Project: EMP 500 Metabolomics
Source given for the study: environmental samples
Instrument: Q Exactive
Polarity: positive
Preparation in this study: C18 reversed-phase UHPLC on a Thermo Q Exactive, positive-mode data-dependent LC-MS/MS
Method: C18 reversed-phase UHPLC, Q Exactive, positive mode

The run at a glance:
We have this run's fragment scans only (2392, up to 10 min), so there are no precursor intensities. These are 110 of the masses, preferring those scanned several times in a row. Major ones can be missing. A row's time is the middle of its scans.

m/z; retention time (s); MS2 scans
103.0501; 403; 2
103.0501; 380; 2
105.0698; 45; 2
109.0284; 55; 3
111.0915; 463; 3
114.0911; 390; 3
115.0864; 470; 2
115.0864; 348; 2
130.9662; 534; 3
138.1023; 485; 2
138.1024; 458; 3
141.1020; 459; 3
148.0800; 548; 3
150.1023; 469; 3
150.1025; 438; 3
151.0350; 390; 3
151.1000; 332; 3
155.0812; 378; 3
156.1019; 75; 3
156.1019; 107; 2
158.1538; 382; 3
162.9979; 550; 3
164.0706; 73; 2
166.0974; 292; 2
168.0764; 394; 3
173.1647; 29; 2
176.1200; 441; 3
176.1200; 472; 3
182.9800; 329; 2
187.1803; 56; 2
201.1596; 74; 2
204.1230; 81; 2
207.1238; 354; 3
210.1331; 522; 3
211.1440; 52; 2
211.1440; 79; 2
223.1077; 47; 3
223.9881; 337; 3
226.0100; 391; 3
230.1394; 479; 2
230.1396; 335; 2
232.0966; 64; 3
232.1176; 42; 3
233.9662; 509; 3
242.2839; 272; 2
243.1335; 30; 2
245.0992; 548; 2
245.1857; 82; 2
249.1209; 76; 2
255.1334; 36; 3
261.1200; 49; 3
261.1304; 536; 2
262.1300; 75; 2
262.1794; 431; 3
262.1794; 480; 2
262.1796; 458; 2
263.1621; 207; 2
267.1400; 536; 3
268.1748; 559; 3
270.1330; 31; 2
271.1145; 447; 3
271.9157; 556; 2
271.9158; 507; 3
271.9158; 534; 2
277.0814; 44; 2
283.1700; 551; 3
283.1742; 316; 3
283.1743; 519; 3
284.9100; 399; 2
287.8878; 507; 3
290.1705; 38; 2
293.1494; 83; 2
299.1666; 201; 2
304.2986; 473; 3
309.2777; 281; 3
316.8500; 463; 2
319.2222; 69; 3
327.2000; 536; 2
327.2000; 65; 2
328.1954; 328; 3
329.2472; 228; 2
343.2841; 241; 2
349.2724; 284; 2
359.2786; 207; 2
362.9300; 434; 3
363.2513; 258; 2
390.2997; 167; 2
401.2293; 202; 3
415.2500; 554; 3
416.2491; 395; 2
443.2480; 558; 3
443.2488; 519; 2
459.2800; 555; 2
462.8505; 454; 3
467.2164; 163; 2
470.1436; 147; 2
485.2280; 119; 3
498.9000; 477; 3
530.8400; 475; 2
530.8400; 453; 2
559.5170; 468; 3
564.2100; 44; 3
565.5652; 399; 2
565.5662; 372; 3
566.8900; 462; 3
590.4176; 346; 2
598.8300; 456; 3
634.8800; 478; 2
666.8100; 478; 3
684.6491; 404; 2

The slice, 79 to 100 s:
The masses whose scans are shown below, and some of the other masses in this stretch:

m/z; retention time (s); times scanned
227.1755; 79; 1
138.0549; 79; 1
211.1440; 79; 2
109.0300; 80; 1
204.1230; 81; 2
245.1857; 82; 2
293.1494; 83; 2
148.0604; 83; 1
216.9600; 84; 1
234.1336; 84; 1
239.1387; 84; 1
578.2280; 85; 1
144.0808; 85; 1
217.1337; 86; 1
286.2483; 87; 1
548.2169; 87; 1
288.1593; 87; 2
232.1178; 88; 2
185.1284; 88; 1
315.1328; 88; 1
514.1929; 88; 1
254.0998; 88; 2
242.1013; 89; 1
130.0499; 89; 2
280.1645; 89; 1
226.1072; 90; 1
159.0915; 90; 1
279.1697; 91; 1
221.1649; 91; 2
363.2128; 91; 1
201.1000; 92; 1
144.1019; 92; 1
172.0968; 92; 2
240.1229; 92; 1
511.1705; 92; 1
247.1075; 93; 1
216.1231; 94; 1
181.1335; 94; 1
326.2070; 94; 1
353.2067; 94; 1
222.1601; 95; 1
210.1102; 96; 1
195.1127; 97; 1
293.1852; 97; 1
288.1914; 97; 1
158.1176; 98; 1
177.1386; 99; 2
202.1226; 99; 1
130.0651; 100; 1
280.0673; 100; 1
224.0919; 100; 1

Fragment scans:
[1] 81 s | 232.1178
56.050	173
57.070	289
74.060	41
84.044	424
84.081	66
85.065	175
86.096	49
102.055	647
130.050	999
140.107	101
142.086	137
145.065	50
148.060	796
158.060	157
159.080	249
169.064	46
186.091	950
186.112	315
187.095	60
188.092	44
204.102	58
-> C10H18NO5+; most likely C10H17NO5 as [M+H]+. No structure assigned. (p = 0.99). Likely class: Carboxylic acids and derivatives.
Peaks: 56.050 C3H6N+; 57.070 C4H9+; 74.060 C3H8NO+; 84.044 C4H6NO+; 84.081 C5H10N+; 85.065 C5H9O+; 86.096 C5H12N+; 102.055 C4H8NO2+; 130.050 C5H8NO3+; 140.107 C8H14NO+; 142.086 C7H12NO2+; 148.060 C5H10NO4+; 186.112 C9H16NO3+; 188.092 C8H14NO4+
Candidates for C10H17NO5 [M+H]+, with the chance of each: CC(C)CC(=O)NC(CCC(=O)O)C(=O)O 0.21; Glu-C5:0, CCCCC(=O)NC(CCC(=O)O)C(=O)O (in silico) 0.05; something else 0.74

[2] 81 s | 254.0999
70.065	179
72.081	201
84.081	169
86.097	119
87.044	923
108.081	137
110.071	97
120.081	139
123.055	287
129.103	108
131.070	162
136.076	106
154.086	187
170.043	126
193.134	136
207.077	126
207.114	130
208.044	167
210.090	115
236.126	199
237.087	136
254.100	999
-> Appears at about the same time as scan 1, and the two masses fit one molecule, C10H17NO5, as [M+H]+ there and [M+Na]+ here. That would make the ion C10H17NNaO5+.
Peaks: 70.065 C4H8N+; 72.081 C4H10N+; 84.081 C5H10N+; 86.097 C5H12N+; 87.044 C4H7O2+; 108.081 C7H10N+; 120.081 C8H10N+; 131.070 C6H11O3+; 136.076 C8H10NO+; 154.086 C8H12NO2+; 170.043 C5H9NNaO4+; 254.100 C10H17NNaO5+ precursor
Candidates for C10H17NO5 [M+Na]+, with the chance of each: 2-[acetyl(2-acetyloxyethyl)amino]ethyl acetate, CC(=O)OCCN(CCOC(C)=O)C(C)=O 0.38; something else 0.62

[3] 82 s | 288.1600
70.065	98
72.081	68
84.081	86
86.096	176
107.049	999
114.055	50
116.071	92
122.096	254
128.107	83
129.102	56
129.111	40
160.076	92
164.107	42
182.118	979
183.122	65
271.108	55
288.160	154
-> C17H22NO3+; most likely C17H21NO3 as [M+H]+. No structure assigned. (p = 0.82).
Peaks: 70.065 C4H8N+; 72.081 C4H10N+; 84.081 C5H10N+; 86.096 C5H12N+; 107.049 C7H7O+; 114.055 C5H8NO2+; 116.071 C5H10NO2+; 122.096 C8H12N+; 128.107 C7H14NO+; 160.076 C10H10NO+; 164.107 C10H14NO+; 182.118 C10H16NO2+; 288.160 C17H22NO3+ precursor

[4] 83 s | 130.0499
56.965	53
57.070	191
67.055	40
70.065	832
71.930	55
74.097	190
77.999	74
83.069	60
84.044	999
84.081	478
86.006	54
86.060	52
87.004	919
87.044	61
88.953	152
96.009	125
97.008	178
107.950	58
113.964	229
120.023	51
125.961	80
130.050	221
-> The ion is C5H8NO3+.

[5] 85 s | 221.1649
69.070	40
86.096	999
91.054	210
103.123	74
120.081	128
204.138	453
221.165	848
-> C13H21N2O+; most likely C13H20N2O as [M+H]+. No structure assigned. (p = 0.99). Likely class: Benzene and substituted derivatives.
Peaks: 69.070 C5H9+; 86.096 C5H12N+; 91.054 C7H7+; 103.123 C5H15N2+; 120.081 C8H10N+; 204.138 C13H18NO+; 221.165 C13H21N2O+ precursor
Candidates for C13H20N2O [M+H]+, with the chance of each: N-(5-aminopentyl)-2-phenylacetamide, NCCCCCNC(=O)Cc1ccccc1 (in silico) 0.23; something else 0.77

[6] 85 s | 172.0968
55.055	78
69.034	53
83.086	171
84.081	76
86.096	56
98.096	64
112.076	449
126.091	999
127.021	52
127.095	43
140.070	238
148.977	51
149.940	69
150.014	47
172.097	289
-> C8H14NO3+; most likely C8H13NO3 as [M+H]+. No structure assigned. (p = 0.82).
Peaks: 55.055 C4H7+; 69.034 C4H5O+; 83.086 C6H11+; 84.081 C5H10N+; 86.096 C5H12N+; 98.096 C6H12N+; 112.076 C6H10NO+; 126.091 C7H12NO+; 140.070 C7H10NO2+; 172.097 C8H14NO3+ precursor

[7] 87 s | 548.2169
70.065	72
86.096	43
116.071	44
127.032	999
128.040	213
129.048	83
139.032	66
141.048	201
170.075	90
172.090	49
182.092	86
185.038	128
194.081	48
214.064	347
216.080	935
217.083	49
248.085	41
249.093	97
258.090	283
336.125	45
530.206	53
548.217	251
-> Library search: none. No formula scored well. By mass alone: 70.065 C4H8N+.

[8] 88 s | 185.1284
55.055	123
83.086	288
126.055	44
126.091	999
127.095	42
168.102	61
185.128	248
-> The ion is C9H17N2O2+. (p = 0.94).
Peaks: 55.055 C4H7+; 83.086 C6H11+; 126.055 C6H8NO2+; 126.091 C7H12NO+; 168.102 C9H14NO2+; 185.128 C9H17N2O2+ precursor

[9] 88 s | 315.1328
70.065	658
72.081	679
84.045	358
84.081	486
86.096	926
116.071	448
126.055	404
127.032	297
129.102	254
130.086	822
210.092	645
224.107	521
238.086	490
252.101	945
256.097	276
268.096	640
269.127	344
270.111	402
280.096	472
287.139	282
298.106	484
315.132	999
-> The ion is C17H19N2O4+. (p = 0.97).
Peaks: 70.065 C4H8N+; 72.081 C4H10N+; 84.045 C4H6NO+; 84.081 C5H10N+; 86.096 C5H12N+; 116.071 C5H10NO2+; 126.055 C6H8NO2+; 129.102 C6H13N2O+; 130.086 C6H12NO2+; 210.092 C14H12NO+; 224.107 C15H14NO+; 238.086 C15H12NO2+; 252.101 C16H14NO2+; 256.097 C15H14NO3+; 268.096 C16H14NO3+; 270.111 C16H16NO3+; 280.096 C17H14NO3+; 287.139 C16H19N2O3+; 298.106 C17H16NO4+; 315.132 C17H19N2O4+ precursor

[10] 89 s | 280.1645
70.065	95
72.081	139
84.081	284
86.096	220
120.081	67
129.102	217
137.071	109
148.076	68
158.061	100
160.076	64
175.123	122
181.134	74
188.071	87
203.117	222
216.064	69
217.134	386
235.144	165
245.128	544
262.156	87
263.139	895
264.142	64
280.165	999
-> C14H22N3O3+; most likely C14H21N3O3 as [M+H]+. No structure assigned. (p = 0.79).
Peaks: 70.065 C4H8N+; 72.081 C4H10N+; 84.081 C5H10N+; 86.096 C5H12N+; 120.081 C8H10N+; 129.102 C6H13N2O+; 137.071 C7H9N2O+; 148.076 C9H10NO+; 160.076 C10H10NO+; 175.123 C11H15N2+; 181.134 C10H17N2O+; 188.071 C11H10NO2+; 203.117 C12H15N2O+; 217.134 C13H17N2O+; 235.144 C13H19N2O2+; 245.128 C14H17N2O2+; 263.139 C14H19N2O3+; 280.165 C14H22N3O3+ precursor

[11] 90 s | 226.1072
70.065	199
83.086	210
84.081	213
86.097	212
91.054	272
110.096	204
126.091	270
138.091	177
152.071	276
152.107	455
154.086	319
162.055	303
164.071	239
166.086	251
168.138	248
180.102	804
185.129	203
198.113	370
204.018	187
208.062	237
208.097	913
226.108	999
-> The ion is C11H16NO4+. (p = 0.99).
Peaks: 70.065 C4H8N+; 83.086 C6H11+; 84.081 C5H10N+; 86.097 C5H12N+; 91.054 C7H7+; 110.096 C7H12N+; 126.091 C7H12NO+; 138.091 C8H12NO+; 152.071 C8H10NO2+; 152.107 C9H14NO+; 154.086 C8H12NO2+; 162.055 C9H8NO2+; 164.071 C9H10NO2+; 166.086 C9H12NO2+; 180.102 C10H14NO2+; 198.113 C10H16NO3+; 208.097 C11H14NO3+; 226.108 C11H16NO4+ precursor

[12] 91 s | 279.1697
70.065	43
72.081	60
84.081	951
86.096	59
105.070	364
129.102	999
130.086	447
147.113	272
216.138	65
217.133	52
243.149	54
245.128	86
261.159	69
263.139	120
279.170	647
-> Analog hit: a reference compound | NCCCCC(NC(=O)Cc1ccccc1)C(=O)O | [M+H]+ | delta +14.0157 | +CH2. Ion C15H23N2O3+, neutral C15H22N2O3. Most simply one more CH2 (methylated form or homolog), position undetermined. The link is tentative.
Peaks: 70.065 C4H8N+; 84.081 C5H10N+; 105.070 C8H9+; 129.102 C6H13N2O+; 130.086 C6H12NO2+; 147.113 C6H15N2O2+; 216.138 C14H18NO+; 243.149 C15H19N2O+; 261.159 C15H21N2O2+; 279.170 C15H23N2O3+ precursor

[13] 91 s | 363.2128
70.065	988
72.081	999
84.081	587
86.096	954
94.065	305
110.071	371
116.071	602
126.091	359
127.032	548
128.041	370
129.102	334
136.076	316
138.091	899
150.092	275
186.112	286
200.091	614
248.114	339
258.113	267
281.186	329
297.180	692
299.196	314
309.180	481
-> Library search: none. Candidate ion formulas, none certain: C16H31N2O7+ 0.10. By mass alone: 150.092 C9H12NO+, 138.091 C8H12NO+, 136.076 C8H10NO+, 129.102 C6H13N2O+, 126.091 C7H12NO+, 116.071 C5H10NO2+, 110.071 C5H8N3+, 94.065 C6H8N+, 86.096 C5H12N+, 84.081 C5H10N+, 72.081 C4H10N+, 70.065 C4H8N+.

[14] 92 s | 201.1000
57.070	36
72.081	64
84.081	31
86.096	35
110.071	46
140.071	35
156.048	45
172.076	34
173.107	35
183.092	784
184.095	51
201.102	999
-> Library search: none. No formula scored well. By mass alone: 110.071 C5H8N3+, 72.081 C4H10N+.

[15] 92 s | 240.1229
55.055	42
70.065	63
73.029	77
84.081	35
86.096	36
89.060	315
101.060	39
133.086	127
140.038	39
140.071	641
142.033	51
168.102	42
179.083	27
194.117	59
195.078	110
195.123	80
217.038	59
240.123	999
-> The ion is C12H18NO4+. (p = 0.94).
Peaks: 55.055 C4H7+; 70.065 C4H8N+; 73.029 C3H5O2+; 84.081 C5H10N+; 86.096 C5H12N+; 89.060 C4H9O2+; 101.060 C5H9O2+; 133.086 C6H13O3+; 140.071 C7H10NO2+; 168.102 C9H14NO2+; 194.117 C11H16NO2+; 240.123 C12H18NO4+ precursor

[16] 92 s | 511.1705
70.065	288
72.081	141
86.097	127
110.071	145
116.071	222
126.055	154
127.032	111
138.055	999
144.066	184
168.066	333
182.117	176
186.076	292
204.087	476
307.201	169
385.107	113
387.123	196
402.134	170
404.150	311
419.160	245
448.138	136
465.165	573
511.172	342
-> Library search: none. Candidate ion formulas, none certain: C26H27N2O9+ 0.75; C18H31N4O11S+ 0.20. Assuming C26H27N2O9+: fragments: 465.165 C25H25N2O7+, 448.138 C25H22NO7+, 419.160 C24H23N2O5+, 404.150 C24H22NO5+, 402.134 C24H20NO5+, 387.123 C24H19O5+, 385.107 C24H17O5+, 204.087 C8H14NO5+, 186.076 C8H12NO4+, 182.117 C10H16NO2+, 168.066 C8H10NO3+, 144.066 C6H10NO3+, 138.055 C7H8NO2+, 126.055 C6H8NO2+, 116.071 C5H10NO2+, 86.097 C5H12N+, 72.081 C4H10N+, 70.065 C4H8N+. Losses from the precursor: CH2O2 to 465.165.

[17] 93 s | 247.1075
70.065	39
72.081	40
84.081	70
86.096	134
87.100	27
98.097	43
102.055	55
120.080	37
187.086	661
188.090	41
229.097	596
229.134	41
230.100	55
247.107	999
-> C13H15N2O3+; most likely C13H14N2O3 as [M+H]+. No structure assigned. (p = 0.88).
Peaks: 70.065 C4H8N+; 72.081 C4H10N+; 84.081 C5H10N+; 102.055 C4H8NO2+; 120.080 C8H10N+; 187.086 C11H11N2O+; 229.097 C13H13N2O2+; 247.107 C13H15N2O3+ precursor

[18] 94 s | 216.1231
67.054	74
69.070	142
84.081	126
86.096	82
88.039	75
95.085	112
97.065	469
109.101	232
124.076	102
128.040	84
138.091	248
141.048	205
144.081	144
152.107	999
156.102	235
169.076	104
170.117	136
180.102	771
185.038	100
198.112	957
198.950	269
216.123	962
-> C10H18NO4+; most likely C10H17NO4 as [M+H]+. No structure assigned. (p = 0.93).
Peaks: 67.054 C5H7+; 69.070 C5H9+; 84.081 C5H10N+; 86.096 C5H12N+; 88.039 C3H6NO2+; 95.085 C7H11+; 97.065 C6H9O+; 109.101 C8H13+; 124.076 C7H10NO+; 138.091 C8H12NO+; 144.081 C10H10N+; 152.107 C9H14NO+; 156.102 C8H14NO2+; 170.117 C9H16NO2+; 180.102 C10H14NO2+; 198.112 C10H16NO3+; 216.123 C10H18NO4+ precursor

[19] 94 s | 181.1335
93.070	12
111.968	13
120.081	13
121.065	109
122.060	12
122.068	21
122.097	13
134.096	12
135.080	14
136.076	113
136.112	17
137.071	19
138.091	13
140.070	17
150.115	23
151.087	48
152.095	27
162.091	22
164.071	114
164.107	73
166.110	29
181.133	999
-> C10H17N2O+; most likely C10H16N2O as [M+H]+. No structure assigned. (p = 0.82).
Peaks: 93.070 C7H9+; 120.081 C8H10N+; 121.065 C8H9O+; 122.060 C7H8NO+; 122.097 C8H12N+; 134.096 C9H12N+; 135.080 C9H11O+; 136.076 C8H10NO+; 136.112 C9H14N+; 137.071 C7H9N2O+; 138.091 C8H12NO+; 150.115 C9H14N2+•; 151.087 C8H11N2O+; 152.095 C8H12N2O+•; 164.107 C10H14NO+; 166.110 C9H14N2O+•; 181.133 C10H17N2O+ precursor

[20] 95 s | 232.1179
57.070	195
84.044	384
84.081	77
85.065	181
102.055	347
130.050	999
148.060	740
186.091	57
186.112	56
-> C10H18NO5+; most likely C10H17NO5 as [M+H]+. No structure assigned. (p = 0.99). Likely class: Carboxylic acids and derivatives.
Peaks: 57.070 C4H9+; 84.044 C4H6NO+; 84.081 C5H10N+; 85.065 C5H9O+; 102.055 C4H8NO2+; 130.050 C5H8NO3+; 148.060 C5H10NO4+; 186.112 C9H16NO3+
Candidates for C10H17NO5 [M+H]+, with the chance of each: CC(C)CC(=O)NC(CCC(=O)O)C(=O)O 0.32; Glu-C5:0, CCCCC(=O)NC(CCC(=O)O)C(=O)O (in silico) 0.03; something else 0.65

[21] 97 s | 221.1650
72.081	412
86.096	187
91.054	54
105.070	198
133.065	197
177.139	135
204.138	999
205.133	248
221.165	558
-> C13H21N2O+; most likely C13H20N2O as [M+H]+. No structure assigned. (p = 0.95).
Peaks: 72.081 C4H10N+; 86.096 C5H12N+; 91.054 C7H7+; 105.070 C8H9+; 133.065 C9H9O+; 177.139 C11H17N2+; 204.138 C13H18NO+; 205.133 C12H17N2O+; 221.165 C13H21N2O+ precursor

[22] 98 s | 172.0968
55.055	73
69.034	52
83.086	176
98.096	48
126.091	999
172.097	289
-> C8H14NO3+; most likely C8H13NO3 as [M+H]+. No structure assigned. (p = 0.95).
Peaks: 55.055 C4H7+; 69.034 C4H5O+; 83.086 C6H11+; 98.096 C6H12N+; 126.091 C7H12NO+; 172.097 C8H14NO3+ precursor

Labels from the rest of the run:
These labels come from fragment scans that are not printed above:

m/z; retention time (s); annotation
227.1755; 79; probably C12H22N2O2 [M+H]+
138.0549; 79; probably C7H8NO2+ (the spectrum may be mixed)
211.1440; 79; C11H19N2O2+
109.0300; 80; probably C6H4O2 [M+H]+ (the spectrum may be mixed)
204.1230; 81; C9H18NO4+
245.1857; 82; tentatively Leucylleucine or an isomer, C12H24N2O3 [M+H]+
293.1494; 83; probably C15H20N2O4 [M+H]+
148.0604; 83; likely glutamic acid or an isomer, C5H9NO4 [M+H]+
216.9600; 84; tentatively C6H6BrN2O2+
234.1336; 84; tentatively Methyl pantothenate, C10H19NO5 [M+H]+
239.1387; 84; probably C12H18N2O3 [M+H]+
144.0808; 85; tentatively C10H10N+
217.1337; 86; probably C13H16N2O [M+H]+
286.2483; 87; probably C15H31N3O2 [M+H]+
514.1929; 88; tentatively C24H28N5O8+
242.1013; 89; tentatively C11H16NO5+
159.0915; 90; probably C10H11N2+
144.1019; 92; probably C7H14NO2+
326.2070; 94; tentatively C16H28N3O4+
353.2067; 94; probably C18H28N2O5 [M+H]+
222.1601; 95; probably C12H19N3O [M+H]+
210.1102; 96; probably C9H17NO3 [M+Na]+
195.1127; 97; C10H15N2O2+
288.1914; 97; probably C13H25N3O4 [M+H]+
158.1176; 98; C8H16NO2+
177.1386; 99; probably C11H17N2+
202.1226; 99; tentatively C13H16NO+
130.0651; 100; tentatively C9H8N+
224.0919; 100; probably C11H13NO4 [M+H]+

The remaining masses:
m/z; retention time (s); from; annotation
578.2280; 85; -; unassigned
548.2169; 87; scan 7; unassigned
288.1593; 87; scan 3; probably C17H21NO3 [M+H]+
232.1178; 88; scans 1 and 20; probably C10H17NO5 [M+H]+
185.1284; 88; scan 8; C9H17N2O2+
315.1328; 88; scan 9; C17H19N2O4+
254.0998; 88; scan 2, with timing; probably [M+Na]+ of the molecule that gives 232.1178 (C10H17NO5)
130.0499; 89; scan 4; probably C5H8NO3+
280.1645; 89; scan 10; probably C14H21N3O3 [M+H]+
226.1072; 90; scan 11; C11H16NO4+
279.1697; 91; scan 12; probably C15H22N2O3 [M+H]+
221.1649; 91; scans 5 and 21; probably C13H20N2O [M+H]+
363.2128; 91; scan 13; unassigned
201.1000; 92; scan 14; unassigned
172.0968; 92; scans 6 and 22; probably C8H13NO3 [M+H]+
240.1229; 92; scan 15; C12H18NO4+
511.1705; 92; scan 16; unassigned
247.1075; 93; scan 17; probably C13H14N2O3 [M+H]+
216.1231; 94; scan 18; probably C10H17NO4 [M+H]+
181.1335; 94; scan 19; probably C10H16N2O [M+H]+
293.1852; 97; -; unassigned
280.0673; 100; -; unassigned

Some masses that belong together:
- At 88 s, 2 masses probably come from one molecule, C10H17NO5: 232.1178 [M+H]+ and 254.0998 [M+Na]+.